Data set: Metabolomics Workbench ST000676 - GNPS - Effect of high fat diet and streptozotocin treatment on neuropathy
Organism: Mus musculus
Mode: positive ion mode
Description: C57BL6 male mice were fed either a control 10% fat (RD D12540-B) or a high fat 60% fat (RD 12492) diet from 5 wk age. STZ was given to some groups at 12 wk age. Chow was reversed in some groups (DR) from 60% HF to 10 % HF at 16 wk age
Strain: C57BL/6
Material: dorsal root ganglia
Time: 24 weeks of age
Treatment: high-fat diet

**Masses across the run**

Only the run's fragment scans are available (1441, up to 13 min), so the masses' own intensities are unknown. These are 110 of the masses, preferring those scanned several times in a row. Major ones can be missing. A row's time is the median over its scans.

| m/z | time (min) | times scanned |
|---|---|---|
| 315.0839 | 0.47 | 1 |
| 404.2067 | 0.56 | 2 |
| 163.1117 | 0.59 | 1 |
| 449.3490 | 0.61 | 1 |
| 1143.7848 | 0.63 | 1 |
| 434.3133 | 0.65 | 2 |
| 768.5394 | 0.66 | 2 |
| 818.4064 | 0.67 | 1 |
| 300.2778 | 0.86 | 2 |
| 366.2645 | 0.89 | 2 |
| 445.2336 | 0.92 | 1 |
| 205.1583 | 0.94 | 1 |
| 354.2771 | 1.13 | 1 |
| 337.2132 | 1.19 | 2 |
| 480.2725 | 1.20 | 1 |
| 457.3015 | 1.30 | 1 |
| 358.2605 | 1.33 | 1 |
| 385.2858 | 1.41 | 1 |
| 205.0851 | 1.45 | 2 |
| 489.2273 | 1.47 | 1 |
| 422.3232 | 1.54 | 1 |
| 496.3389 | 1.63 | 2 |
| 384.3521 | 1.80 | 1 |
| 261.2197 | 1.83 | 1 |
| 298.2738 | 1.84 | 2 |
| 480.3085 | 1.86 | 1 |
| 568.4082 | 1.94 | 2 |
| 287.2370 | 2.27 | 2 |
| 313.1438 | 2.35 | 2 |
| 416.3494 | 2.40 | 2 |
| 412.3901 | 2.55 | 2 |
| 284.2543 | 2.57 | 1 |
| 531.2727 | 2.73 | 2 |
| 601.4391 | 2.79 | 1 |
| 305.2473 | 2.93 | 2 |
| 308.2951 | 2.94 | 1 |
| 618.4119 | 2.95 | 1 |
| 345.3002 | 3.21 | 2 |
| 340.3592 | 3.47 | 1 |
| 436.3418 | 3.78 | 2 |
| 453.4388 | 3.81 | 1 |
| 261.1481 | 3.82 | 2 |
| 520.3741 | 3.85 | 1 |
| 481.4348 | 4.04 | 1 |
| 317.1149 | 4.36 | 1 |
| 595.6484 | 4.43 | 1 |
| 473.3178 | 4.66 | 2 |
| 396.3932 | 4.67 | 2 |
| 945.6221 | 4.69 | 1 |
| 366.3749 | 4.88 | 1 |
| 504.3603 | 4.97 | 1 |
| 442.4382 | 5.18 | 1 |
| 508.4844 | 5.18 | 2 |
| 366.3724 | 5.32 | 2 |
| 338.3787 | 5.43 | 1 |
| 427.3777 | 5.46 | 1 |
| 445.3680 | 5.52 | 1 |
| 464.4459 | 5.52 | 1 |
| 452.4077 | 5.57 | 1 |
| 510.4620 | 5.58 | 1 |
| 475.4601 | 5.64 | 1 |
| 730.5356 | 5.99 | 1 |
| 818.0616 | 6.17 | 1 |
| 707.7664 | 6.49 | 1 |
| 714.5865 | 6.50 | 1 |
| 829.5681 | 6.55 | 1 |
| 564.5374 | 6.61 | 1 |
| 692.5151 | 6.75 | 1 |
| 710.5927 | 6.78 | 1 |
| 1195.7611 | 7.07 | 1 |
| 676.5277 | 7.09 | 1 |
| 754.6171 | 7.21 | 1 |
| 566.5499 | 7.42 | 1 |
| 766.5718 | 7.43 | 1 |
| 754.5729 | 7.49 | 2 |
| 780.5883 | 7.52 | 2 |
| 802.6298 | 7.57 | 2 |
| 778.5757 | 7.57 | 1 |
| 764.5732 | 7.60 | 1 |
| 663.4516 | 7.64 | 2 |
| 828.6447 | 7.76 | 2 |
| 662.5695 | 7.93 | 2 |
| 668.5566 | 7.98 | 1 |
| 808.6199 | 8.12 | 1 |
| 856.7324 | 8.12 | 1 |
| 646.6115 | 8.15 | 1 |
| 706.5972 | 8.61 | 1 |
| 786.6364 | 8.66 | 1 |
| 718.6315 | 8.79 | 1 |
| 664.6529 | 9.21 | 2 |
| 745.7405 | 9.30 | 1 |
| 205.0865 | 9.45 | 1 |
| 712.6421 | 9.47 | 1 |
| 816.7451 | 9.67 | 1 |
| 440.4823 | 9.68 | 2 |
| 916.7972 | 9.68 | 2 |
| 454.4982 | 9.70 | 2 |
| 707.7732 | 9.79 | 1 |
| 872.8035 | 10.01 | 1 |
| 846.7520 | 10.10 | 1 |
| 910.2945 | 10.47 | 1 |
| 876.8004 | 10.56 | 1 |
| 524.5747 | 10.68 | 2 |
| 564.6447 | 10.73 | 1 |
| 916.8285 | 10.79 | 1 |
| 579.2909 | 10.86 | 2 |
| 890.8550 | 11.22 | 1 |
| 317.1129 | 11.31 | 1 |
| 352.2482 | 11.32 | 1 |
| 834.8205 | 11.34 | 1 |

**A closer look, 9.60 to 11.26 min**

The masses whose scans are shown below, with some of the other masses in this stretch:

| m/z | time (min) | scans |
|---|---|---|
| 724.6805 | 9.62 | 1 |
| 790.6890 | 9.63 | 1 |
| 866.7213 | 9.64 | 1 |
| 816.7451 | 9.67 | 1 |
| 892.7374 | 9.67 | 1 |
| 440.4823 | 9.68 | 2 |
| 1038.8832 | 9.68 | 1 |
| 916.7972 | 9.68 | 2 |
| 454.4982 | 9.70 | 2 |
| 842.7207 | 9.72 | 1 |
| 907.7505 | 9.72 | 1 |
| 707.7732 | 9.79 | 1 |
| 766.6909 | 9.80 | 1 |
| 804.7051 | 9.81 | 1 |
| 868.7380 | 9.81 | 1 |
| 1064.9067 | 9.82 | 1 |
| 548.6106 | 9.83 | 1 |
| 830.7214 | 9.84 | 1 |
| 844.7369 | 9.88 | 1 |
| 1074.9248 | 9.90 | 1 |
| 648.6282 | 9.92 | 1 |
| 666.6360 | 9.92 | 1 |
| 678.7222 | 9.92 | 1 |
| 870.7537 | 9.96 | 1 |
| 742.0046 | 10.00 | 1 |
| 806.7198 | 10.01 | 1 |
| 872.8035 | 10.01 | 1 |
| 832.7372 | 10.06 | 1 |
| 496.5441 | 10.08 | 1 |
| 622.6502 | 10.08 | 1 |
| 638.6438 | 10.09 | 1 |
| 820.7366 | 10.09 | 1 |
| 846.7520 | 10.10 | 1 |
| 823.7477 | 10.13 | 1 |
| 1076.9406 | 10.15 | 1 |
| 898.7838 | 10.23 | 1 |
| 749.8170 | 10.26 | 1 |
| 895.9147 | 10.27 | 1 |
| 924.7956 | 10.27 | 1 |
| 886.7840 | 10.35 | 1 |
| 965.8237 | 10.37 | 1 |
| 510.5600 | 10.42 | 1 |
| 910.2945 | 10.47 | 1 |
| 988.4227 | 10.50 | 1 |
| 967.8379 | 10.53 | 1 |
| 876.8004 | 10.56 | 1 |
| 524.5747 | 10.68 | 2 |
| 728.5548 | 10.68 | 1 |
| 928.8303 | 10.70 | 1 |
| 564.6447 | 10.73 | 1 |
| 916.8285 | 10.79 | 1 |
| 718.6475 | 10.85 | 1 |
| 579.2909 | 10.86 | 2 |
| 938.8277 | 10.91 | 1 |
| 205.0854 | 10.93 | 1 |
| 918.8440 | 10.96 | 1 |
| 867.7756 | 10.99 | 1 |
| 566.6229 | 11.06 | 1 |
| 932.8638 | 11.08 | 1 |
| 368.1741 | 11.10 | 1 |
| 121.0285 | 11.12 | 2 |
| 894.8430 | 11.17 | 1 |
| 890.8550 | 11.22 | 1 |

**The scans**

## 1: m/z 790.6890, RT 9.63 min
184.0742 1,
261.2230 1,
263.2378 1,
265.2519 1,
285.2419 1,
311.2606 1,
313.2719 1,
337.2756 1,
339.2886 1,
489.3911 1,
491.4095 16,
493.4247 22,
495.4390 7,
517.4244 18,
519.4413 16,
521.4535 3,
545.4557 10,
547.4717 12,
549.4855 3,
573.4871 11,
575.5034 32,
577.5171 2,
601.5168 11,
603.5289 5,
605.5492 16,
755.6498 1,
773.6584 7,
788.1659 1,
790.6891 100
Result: triacylglycerol; TG 46:3; C49H88O6; [M+NH4]+.
Assigned peaks: 790.6891 = C49H92NO6+ precursor; 605.5492 = C39H73O4+; 601.5168 = C39H69O4+; 577.5171 = C37H69O4+; 575.5034 = C37H67O4+; 573.4871 = C37H65O4+; 549.4855 = C35H65O4+; 547.4717 = C35H63O4+; 545.4557 = C35H61O4+; 519.4413 = C33H59O4+; 517.4244 = C33H57O4+; 495.4390 = C31H59O4+; 493.4247 = C31H57O4+; 491.4095 = C31H55O4+

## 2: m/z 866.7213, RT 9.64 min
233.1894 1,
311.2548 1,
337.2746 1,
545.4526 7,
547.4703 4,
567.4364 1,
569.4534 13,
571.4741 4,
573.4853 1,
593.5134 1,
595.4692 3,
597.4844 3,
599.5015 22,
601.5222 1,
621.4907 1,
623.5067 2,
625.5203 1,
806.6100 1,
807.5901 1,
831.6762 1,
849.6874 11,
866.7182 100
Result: Ion formula C55H96NO6+; adduct and structure open. (p = 0.99). Likely class: Glycerolipids.
Assigned peaks: 866.7182 = C55H96NO6+ precursor; 623.5067 = C41H67O4+; 599.5015 = C39H67O4+; 595.4692 = C39H63O4+; 573.4853 = C37H65O4+; 571.4741 = C37H63O4+; 569.4534 = C37H61O4+; 547.4703 = C35H63O4+; 337.2746 = C21H37O3+

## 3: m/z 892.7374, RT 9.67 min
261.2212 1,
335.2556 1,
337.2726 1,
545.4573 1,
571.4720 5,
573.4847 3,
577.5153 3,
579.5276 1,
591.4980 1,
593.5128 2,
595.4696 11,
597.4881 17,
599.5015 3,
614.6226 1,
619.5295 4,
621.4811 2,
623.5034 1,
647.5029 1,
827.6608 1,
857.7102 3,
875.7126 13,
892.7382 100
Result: Level 3: TG 54:8 | C57H94O6 | [M+NH4]+.
Assigned peaks: 892.7382 = C57H98NO6+ precursor; 875.7126 = C57H95O6+ (NH3 lost); 623.5034 = C41H67O4+; 619.5295 = C39H71O5+; 599.5015 = C39H67O4+; 597.4881 = C39H65O4+; 595.4696 = C39H63O4+; 593.5128 = C37H69O5+; 573.4847 = C37H65O4+; 571.4720 = C37H63O4+; 545.4573 = C35H61O4+; 337.2726 = C21H37O3+; 261.2212 = C18H29O+

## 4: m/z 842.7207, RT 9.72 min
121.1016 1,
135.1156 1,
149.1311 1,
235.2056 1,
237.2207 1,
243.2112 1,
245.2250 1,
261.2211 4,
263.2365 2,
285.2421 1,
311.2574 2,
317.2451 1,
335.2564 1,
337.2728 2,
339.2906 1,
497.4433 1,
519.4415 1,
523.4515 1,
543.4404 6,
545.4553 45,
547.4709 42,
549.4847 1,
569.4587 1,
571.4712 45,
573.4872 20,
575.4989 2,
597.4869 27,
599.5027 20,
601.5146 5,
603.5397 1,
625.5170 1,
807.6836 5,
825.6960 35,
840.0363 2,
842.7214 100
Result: Level 3: TG 50:5 | C53H92O6 | [M+NH4]+.
Assigned peaks: 842.7214 = C53H96NO6+ precursor; 825.6960 = C53H93O6+ (NH3 lost); 807.6836 = C53H91O5+ (H2O + NH3 lost); 599.5027 = C39H67O4+; 597.4869 = C39H65O4+; 573.4872 = C37H65O4+; 571.4712 = C37H63O4+; 547.4709 = C35H63O4+; 545.4553 = C35H61O4+; 543.4404 = C35H59O4+; 337.2728 = C21H37O3+; 261.2211 = C18H29O+

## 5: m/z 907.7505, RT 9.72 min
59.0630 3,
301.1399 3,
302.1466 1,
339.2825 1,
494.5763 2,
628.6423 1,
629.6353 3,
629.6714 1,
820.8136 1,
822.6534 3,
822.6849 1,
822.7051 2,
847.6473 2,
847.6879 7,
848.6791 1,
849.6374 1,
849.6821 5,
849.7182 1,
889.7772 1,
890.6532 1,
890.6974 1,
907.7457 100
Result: Tentative composition C57H99N2O6+. Another ion of the same compound would help confirm this. (p = 0.74).
Assigned peaks: 907.7457 = C57H99N2O6+ precursor; 849.7182 = C55H95NO5+•; 849.6821 = C54H91NO6+•; 848.6791 = C54H90NO6+ (C3H9N lost); 847.6879 = C54H91N2O5+ (C3H8O lost); 822.7051 = C54H94O5+•; 629.6714 = C43H85N2+; 629.6353 = C42H81N2O+; 628.6423 = C43H82NO+; 302.1466 = C13H22N2O6+•; 301.1399 = C13H21N2O6+

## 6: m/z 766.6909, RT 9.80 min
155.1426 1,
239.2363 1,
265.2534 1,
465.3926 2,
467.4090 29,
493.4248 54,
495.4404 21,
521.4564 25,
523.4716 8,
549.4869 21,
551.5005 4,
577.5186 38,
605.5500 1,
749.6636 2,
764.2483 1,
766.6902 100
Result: Level 3: TG 44:1 | C47H88O6 | [M+NH4]+.
Assigned peaks: 766.6902 = C47H92NO6+ precursor; 577.5186 = C37H69O4+; 551.5005 = C35H67O4+; 549.4869 = C35H65O4+; 523.4716 = C33H63O4+; 521.4564 = C33H61O4+; 495.4404 = C31H59O4+; 493.4248 = C31H57O4+; 467.4090 = C29H55O4+

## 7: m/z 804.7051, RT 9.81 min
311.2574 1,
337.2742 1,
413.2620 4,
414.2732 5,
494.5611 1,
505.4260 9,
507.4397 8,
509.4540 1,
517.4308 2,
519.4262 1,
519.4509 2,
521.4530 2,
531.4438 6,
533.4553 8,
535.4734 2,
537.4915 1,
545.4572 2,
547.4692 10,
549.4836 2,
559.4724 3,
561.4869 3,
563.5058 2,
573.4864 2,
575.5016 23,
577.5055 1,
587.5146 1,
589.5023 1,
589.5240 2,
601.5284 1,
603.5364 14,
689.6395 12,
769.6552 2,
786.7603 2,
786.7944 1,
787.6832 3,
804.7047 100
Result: Level 3: TG 47:3 | C50H90O6 | [M+NH4]+.
Assigned peaks: 804.7047 = C50H94NO6+ precursor; 787.6832 = C50H91O6+ (NH3 lost); 603.5364 = C39H71O4+; 575.5016 = C37H67O4+; 573.4864 = C37H65O4+; 563.5058 = C36H67O4+; 561.4869 = C36H65O4+; 559.4724 = C36H63O4+; 547.4692 = C35H63O4+; 545.4572 = C35H61O4+; 535.4734 = C34H63O4+; 533.4553 = C34H61O4+; 531.4438 = C34H59O4+; 509.4540 = C32H61O4+; 507.4397 = C32H59O4+; 505.4260 = C32H57O4+; 337.2742 = C21H37O3+

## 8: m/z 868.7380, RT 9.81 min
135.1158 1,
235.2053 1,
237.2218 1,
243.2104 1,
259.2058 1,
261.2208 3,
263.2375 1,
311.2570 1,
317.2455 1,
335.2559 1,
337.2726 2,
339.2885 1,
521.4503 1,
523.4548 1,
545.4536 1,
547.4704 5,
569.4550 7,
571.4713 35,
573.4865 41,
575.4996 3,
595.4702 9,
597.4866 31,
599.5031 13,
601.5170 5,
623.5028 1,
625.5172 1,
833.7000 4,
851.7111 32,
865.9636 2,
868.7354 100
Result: triacylglycerol; TG 52:6; C55H94O6; [M+NH4]+.
Assigned peaks: 868.7354 = C55H98NO6+ precursor; 851.7111 = C55H95O6+ (NH3 lost); 833.7000 = C55H93O5+ (H2O + NH3 lost); 601.5170 = C39H69O4+; 599.5031 = C39H67O4+; 597.4866 = C39H65O4+; 595.4702 = C39H63O4+; 573.4865 = C37H65O4+; 571.4713 = C37H63O4+; 569.4550 = C37H61O4+; 547.4704 = C35H63O4+; 337.2726 = C21H37O3+; 261.2208 = C18H29O+

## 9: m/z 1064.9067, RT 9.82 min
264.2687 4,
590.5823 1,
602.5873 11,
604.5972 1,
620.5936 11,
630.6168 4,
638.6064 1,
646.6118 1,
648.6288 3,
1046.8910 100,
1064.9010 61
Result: Ion C64H122NO10+, likely [M+H]+ of C64H121NO10; structure open. (p = 0.98). Likely class: Sphingolipids.
Possible structures for C64H121NO10 [M+H]+ (probability): CCCCCCC=CCCCCCCCCCC(=O)OC1C(OCC(NC(=O)C(O)CCCCCCCCCCCCCCCCCCCC)C(O)C=CCCCCCCCCCCCCC)OC(CO)C(O)C1O (0.29); none of these (0.71)
Assigned peaks: 1064.9010 = C64H122NO10+ precursor; 1046.8910 = C64H120NO9+ (H2O lost); 602.5873 = C40H76NO2+; 264.2687 = C18H34N+

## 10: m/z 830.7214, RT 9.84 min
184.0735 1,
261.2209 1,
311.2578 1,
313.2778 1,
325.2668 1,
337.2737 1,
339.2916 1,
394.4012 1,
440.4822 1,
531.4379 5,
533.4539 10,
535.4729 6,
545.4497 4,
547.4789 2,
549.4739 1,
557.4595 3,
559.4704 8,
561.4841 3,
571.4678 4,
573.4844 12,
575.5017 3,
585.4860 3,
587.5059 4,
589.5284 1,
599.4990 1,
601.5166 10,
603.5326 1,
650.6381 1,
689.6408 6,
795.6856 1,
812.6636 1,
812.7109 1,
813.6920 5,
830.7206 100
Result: Level 3: TG 49:4 | C52H92O6 | [M+NH4]+.
Assigned peaks: 830.7206 = C52H96NO6+ precursor; 812.7109 = C52H94NO5+ (H2O lost); 795.6856 = C52H91O5+ (H2O + NH3 lost); 689.6408 = C45H85O4+; 603.5326 = C39H71O4+; 601.5166 = C39H69O4+; 587.5059 = C38H67O4+; 585.4860 = C38H65O4+; 575.5017 = C37H67O4+; 559.4704 = C36H63O4+; 557.4595 = C36H61O4+; 535.4729 = C34H63O4+; 533.4539 = C34H61O4+; 531.4379 = C34H59O4+; 440.4822 = C29H62NO+; 337.2737 = C21H37O3+; 311.2578 = C19H35O3+; 261.2209 = C18H29O+

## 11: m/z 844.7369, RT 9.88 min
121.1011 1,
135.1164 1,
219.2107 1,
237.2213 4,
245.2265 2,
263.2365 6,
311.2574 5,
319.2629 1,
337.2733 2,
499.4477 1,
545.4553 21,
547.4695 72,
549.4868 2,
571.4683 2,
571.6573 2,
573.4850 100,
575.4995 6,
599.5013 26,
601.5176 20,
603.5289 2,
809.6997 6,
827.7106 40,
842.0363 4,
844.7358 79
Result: Level 3: TG 50:4 | C53H94O6 | [M+NH4]+. Only the total of carbons and double bonds is known.
Assigned peaks: 844.7358 = C53H98NO6+ precursor; 827.7106 = C53H95O6+ (NH3 lost); 809.6997 = C53H93O5+ (H2O + NH3 lost); 601.5176 = C39H69O4+; 599.5013 = C39H67O4+; 573.4850 = C37H65O4+; 547.4695 = C35H63O4+; 545.4553 = C35H61O4+; 311.2574 = C19H35O3+; 263.2365 = C18H31O+

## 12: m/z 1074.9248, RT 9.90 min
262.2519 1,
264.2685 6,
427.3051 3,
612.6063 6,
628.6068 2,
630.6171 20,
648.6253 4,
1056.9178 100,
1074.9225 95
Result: Ion C66H124NO9+, likely [M+H]+ of C66H123NO9; structure open. (p = 0.96). Likely class: Sphingolipids.
Possible structures for C66H123NO9 [M+H]+ (probability): CCCCCCC=CCCCCCCCCCC(=O)OC1C(OCC(NC(=O)CCCCCCCCCCCCCC=CCCCCCCCC)C(O)C=CCCCCCCCCCCCCC)OC(CO)C(O)C1O (in silico) (0.17); none of these (0.83)
Assigned peaks: 1074.9225 = C66H124NO9+ precursor; 1056.9178 = C66H122NO8+ (H2O lost); 630.6171 = C42H80NO2+; 612.6063 = C42H78NO+; 264.2685 = C18H34N+

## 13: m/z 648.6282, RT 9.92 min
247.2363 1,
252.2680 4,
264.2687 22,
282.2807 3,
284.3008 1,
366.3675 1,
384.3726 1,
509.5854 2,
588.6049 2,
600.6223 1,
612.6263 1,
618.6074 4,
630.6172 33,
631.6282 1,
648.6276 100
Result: Cer 18:1;O2/24:1, C42H81NO3, [M+H]+; ceramide by its class-specific fragments. Double-bond positions are not determined.
Assigned peaks: 648.6276 = C42H82NO3+ precursor; 630.6172 = C42H80NO2+ (H2O lost); 588.6049 = C40H78NO+ (C2H4O2 lost); 282.2807 = C18H36NO+; 264.2687 = C18H34N+; 252.2680 = C17H34N+

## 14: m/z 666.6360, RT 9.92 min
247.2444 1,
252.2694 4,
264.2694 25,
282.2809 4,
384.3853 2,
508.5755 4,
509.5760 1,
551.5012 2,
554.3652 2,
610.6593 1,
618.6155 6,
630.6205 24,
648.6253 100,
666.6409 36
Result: [M+H]+ of Cer 42:1;O3, C42H83NO4. (p = 0.99).
Assigned peaks: 666.6409 = C42H84NO4+ precursor; 648.6253 = C42H82NO3+ (H2O lost); 630.6205 = C42H80NO2+ (2 H2O lost); 618.6155 = C41H80NO2+ (CH4O2 lost); 264.2694 = C18H34N+; 252.2694 = C17H34N+

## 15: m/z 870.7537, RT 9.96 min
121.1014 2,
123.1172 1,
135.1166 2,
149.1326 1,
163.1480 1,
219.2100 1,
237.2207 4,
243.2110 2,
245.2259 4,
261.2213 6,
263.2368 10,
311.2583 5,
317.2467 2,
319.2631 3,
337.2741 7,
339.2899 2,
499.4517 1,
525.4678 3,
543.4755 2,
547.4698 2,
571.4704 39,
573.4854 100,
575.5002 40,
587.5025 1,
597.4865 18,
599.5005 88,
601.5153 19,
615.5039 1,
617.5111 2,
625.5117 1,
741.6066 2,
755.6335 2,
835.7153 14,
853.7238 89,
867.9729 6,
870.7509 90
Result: Level 3: TG 52:5 | C55H96O6 | [M+NH4]+.
Assigned peaks: 870.7509 = C55H100NO6+ precursor; 853.7238 = C55H97O6+ (NH3 lost); 835.7153 = C55H95O5+ (H2O + NH3 lost); 599.5005 = C39H67O4+; 597.4865 = C39H65O4+; 575.5002 = C37H67O4+; 573.4854 = C37H65O4+; 571.4704 = C37H63O4+; 337.2741 = C21H37O3+; 311.2583 = C19H35O3+; 263.2368 = C18H31O+; 261.2213 = C18H29O+

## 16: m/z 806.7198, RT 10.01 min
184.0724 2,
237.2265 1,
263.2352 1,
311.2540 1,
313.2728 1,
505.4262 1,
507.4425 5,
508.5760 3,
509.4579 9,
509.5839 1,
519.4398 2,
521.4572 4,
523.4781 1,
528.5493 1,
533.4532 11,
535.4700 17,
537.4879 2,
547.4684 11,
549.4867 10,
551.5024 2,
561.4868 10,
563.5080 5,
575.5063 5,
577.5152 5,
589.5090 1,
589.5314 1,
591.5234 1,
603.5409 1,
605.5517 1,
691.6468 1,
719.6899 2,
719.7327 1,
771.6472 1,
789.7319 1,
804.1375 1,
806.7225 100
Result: Level 3: TG 47:2 | C50H92O6 | [M+NH4]+.
Assigned peaks: 806.7225 = C50H96NO6+ precursor; 719.6899 = C47H91O4+ (C3H5NO2 lost); 605.5517 = C39H73O4+; 575.5063 = C37H67O4+; 561.4868 = C36H65O4+; 551.5024 = C35H67O4+; 549.4867 = C35H65O4+; 537.4879 = C34H65O4+; 535.4700 = C34H63O4+; 528.5493 = C37H70N+; 521.4572 = C33H61O4+; 519.4398 = C33H59O4+; 509.4579 = C32H61O4+; 507.4425 = C32H59O4+; 505.4262 = C32H57O4+; 313.2728 = C19H37O3+

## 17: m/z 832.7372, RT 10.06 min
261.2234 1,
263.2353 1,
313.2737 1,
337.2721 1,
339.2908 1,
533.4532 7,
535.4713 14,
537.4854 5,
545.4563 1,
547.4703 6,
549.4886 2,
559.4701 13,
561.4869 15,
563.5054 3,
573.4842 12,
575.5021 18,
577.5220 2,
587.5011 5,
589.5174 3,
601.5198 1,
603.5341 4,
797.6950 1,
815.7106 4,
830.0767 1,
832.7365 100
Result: [M+NH4]+ of TG 49:3, C52H94O6 (rule-based lipid annotation).
Assigned peaks: 832.7365 = C52H98NO6+ precursor; 815.7106 = C52H95O6+ (NH3 lost); 603.5341 = C39H71O4+; 601.5198 = C39H69O4+; 589.5174 = C38H69O4+; 587.5011 = C38H67O4+; 577.5220 = C37H69O4+; 575.5021 = C37H67O4+; 563.5054 = C36H67O4+; 561.4869 = C36H65O4+; 559.4701 = C36H63O4+; 549.4886 = C35H65O4+; 547.4703 = C35H63O4+; 545.4563 = C35H61O4+; 537.4854 = C34H65O4+; 535.4713 = C34H63O4+; 337.2721 = C21H37O3+; 313.2737 = C19H37O3+

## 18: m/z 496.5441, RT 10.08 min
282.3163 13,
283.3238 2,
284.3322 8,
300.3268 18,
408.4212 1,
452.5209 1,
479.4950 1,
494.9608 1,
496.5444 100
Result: Ion C33H70NO+, likely [M]+ of C33H70NO; structure open. (p = 0.86).
Possible structures for C33H70NO [M]+ (probability): CCCCCCCCCCCCCCCC[N+](C)(CCO)CCCCCCCCCCCCCC (in silico) (0.15); 3-hydroxybutyl-methyl-di(tetradecyl)azanium, CCCCCCCCCCCCCC[N+](C)(CCCCCCCCCCCCCC)CCC(C)O (0.05); CCCCCCCCCCCCCCCC[N+](C)(CCCCCCCCCCCCCC)C(C)O (in silico) (0.04); none of these (0.76)
Assigned peaks: 496.5444 = C33H70NO+ precursor; 452.5209 = C31H66N+ (C2H4O lost); 300.3268 = C19H42NO+; 284.3322 = C19H42N+; 282.3163 = C19H40N+

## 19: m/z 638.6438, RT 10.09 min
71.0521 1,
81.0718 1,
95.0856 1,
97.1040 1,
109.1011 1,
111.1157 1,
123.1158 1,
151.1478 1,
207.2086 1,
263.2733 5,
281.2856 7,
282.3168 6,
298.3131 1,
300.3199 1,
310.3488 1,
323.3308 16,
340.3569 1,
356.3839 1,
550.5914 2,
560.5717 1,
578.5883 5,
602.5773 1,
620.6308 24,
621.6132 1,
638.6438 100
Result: Ion C41H84NO3+, likely [M+H]+ of C41H83NO3; structure open. (p = 0.97).
Assigned peaks: 638.6438 = C41H84NO3+ precursor; 620.6308 = C41H82NO2+ (H2O lost); 578.5883 = C38H76NO2+ (C3H8O lost); 550.5914 = C37H76NO+ (C4H8O2 lost); 340.3569 = C22H46NO+; 323.3308 = C22H43O+; 282.3168 = C19H40N+; 281.2856 = C19H37O+; 263.2733 = C19H35+

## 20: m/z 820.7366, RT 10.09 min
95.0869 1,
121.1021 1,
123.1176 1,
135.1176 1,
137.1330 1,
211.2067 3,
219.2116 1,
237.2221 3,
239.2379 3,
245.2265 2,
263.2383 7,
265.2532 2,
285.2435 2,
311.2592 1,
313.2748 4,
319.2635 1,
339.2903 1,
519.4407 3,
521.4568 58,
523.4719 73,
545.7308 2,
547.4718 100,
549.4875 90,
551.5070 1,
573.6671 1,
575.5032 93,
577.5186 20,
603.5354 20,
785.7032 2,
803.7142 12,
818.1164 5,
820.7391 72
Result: Level 3: TG 48:2 | C51H94O6 | [M+NH4]+. Only the total of carbons and double bonds is known.
Assigned peaks: 820.7391 = C51H98NO6+ precursor; 803.7142 = C51H95O6+ (NH3 lost); 603.5354 = C39H71O4+; 577.5186 = C37H69O4+; 575.5032 = C37H67O4+; 549.4875 = C35H65O4+; 547.4718 = C35H63O4+; 523.4719 = C33H63O4+; 521.4568 = C33H61O4+; 263.2383 = C18H31O+

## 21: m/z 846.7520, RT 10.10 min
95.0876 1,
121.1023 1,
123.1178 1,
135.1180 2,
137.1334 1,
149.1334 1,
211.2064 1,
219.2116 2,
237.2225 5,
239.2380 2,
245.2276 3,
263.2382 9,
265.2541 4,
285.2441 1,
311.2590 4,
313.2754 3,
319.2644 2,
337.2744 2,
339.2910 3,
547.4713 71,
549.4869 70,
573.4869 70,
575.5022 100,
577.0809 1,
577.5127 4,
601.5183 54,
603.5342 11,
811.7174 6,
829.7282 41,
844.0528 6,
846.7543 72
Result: Lipid: TG 50:3 (C53H96O6, [M+NH4]+). Sum composition; the individual chains are not resolved.
Assigned peaks: 846.7543 = C53H100NO6+ precursor; 829.7282 = C53H97O6+ (NH3 lost); 811.7174 = C53H95O5+ (H2O + NH3 lost); 603.5342 = C39H71O4+; 601.5183 = C39H69O4+; 575.5022 = C37H67O4+; 573.4869 = C37H65O4+; 549.4869 = C35H65O4+; 547.4713 = C35H63O4+; 263.2382 = C18H31O+; 237.2225 = C16H29O+

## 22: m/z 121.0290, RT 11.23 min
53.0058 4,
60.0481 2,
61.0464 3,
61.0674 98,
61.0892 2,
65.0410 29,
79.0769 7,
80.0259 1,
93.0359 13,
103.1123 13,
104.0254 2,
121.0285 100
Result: Tentative composition C7H5O2+. This scan alone may not settle the call.

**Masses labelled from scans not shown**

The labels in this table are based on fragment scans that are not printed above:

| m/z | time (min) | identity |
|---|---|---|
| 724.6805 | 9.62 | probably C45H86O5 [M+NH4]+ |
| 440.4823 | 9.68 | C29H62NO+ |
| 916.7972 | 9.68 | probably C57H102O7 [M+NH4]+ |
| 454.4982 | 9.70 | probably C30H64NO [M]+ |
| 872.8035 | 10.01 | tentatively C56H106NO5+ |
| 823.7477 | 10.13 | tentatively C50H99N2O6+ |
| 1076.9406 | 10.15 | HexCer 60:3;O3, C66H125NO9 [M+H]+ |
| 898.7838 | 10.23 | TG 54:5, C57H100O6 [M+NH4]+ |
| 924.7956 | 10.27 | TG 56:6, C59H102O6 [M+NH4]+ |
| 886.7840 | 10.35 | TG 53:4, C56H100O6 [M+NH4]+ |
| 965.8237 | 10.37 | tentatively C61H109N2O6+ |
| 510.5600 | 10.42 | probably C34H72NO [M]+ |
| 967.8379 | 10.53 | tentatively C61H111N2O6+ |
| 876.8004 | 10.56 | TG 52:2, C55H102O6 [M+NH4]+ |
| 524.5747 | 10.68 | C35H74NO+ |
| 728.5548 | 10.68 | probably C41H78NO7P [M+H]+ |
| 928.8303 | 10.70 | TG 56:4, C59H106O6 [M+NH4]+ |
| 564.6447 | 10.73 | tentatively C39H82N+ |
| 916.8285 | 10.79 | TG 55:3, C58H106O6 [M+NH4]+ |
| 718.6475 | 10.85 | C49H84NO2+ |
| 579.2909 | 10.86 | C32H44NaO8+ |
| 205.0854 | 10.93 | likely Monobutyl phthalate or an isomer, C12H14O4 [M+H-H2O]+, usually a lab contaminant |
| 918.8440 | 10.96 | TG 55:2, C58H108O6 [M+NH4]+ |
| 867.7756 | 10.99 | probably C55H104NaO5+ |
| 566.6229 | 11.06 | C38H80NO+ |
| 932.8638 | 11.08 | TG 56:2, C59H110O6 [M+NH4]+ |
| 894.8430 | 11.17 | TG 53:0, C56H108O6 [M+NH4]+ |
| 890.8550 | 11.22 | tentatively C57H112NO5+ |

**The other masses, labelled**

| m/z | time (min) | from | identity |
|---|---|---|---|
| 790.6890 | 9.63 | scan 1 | TG 46:3, C49H88O6 [M+NH4]+ |
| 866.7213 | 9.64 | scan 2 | C55H96NO6+ |
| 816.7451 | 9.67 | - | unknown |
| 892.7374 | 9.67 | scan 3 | TG 54:8, C57H94O6 [M+NH4]+ |
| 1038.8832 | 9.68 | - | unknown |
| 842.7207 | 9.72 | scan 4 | TG 50:5, C53H92O6 [M+NH4]+ |
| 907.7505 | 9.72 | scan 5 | tentatively C57H99N2O6+ |
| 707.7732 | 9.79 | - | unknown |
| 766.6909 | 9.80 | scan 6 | TG 44:1, C47H88O6 [M+NH4]+ |
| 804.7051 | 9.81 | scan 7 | TG 47:3, C50H90O6 [M+NH4]+ |
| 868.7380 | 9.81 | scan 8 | TG 52:6, C55H94O6 [M+NH4]+ |
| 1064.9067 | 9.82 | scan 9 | probably C64H121NO10 [M+H]+ |
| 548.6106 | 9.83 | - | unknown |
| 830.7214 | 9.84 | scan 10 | TG 49:4, C52H92O6 [M+NH4]+ |
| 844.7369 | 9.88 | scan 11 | TG 50:4, C53H94O6 [M+NH4]+ |
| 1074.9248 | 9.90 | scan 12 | probably C66H123NO9 [M+H]+ |
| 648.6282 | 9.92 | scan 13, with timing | Cer 18:1;O2/24:1, C42H81NO3 [M+H]+, though it may just be [M+H-H2O]+ of the molecule that gives 666.6360 (Cer 42:1;O3) |
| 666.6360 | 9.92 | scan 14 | Cer 42:1;O3, C42H83NO4 [M+H]+ |
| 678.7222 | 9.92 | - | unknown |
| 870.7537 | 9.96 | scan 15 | TG 52:5, C55H96O6 [M+NH4]+ |
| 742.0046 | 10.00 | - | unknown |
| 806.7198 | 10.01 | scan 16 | TG 47:2, C50H92O6 [M+NH4]+ |
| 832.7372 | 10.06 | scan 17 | TG 49:3, C52H94O6 [M+NH4]+ |
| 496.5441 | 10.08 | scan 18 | probably C33H70NO [M]+ |
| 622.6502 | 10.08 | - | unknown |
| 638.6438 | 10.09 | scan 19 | probably C41H83NO3 [M+H]+ |
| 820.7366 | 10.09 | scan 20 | TG 48:2, C51H94O6 [M+NH4]+ |
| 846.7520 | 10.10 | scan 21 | TG 50:3, C53H96O6 [M+NH4]+ |
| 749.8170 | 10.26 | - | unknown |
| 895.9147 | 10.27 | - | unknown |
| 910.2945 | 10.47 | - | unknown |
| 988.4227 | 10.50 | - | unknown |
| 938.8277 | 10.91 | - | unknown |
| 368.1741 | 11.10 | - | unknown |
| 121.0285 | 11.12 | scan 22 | tentatively C7H5O2+ |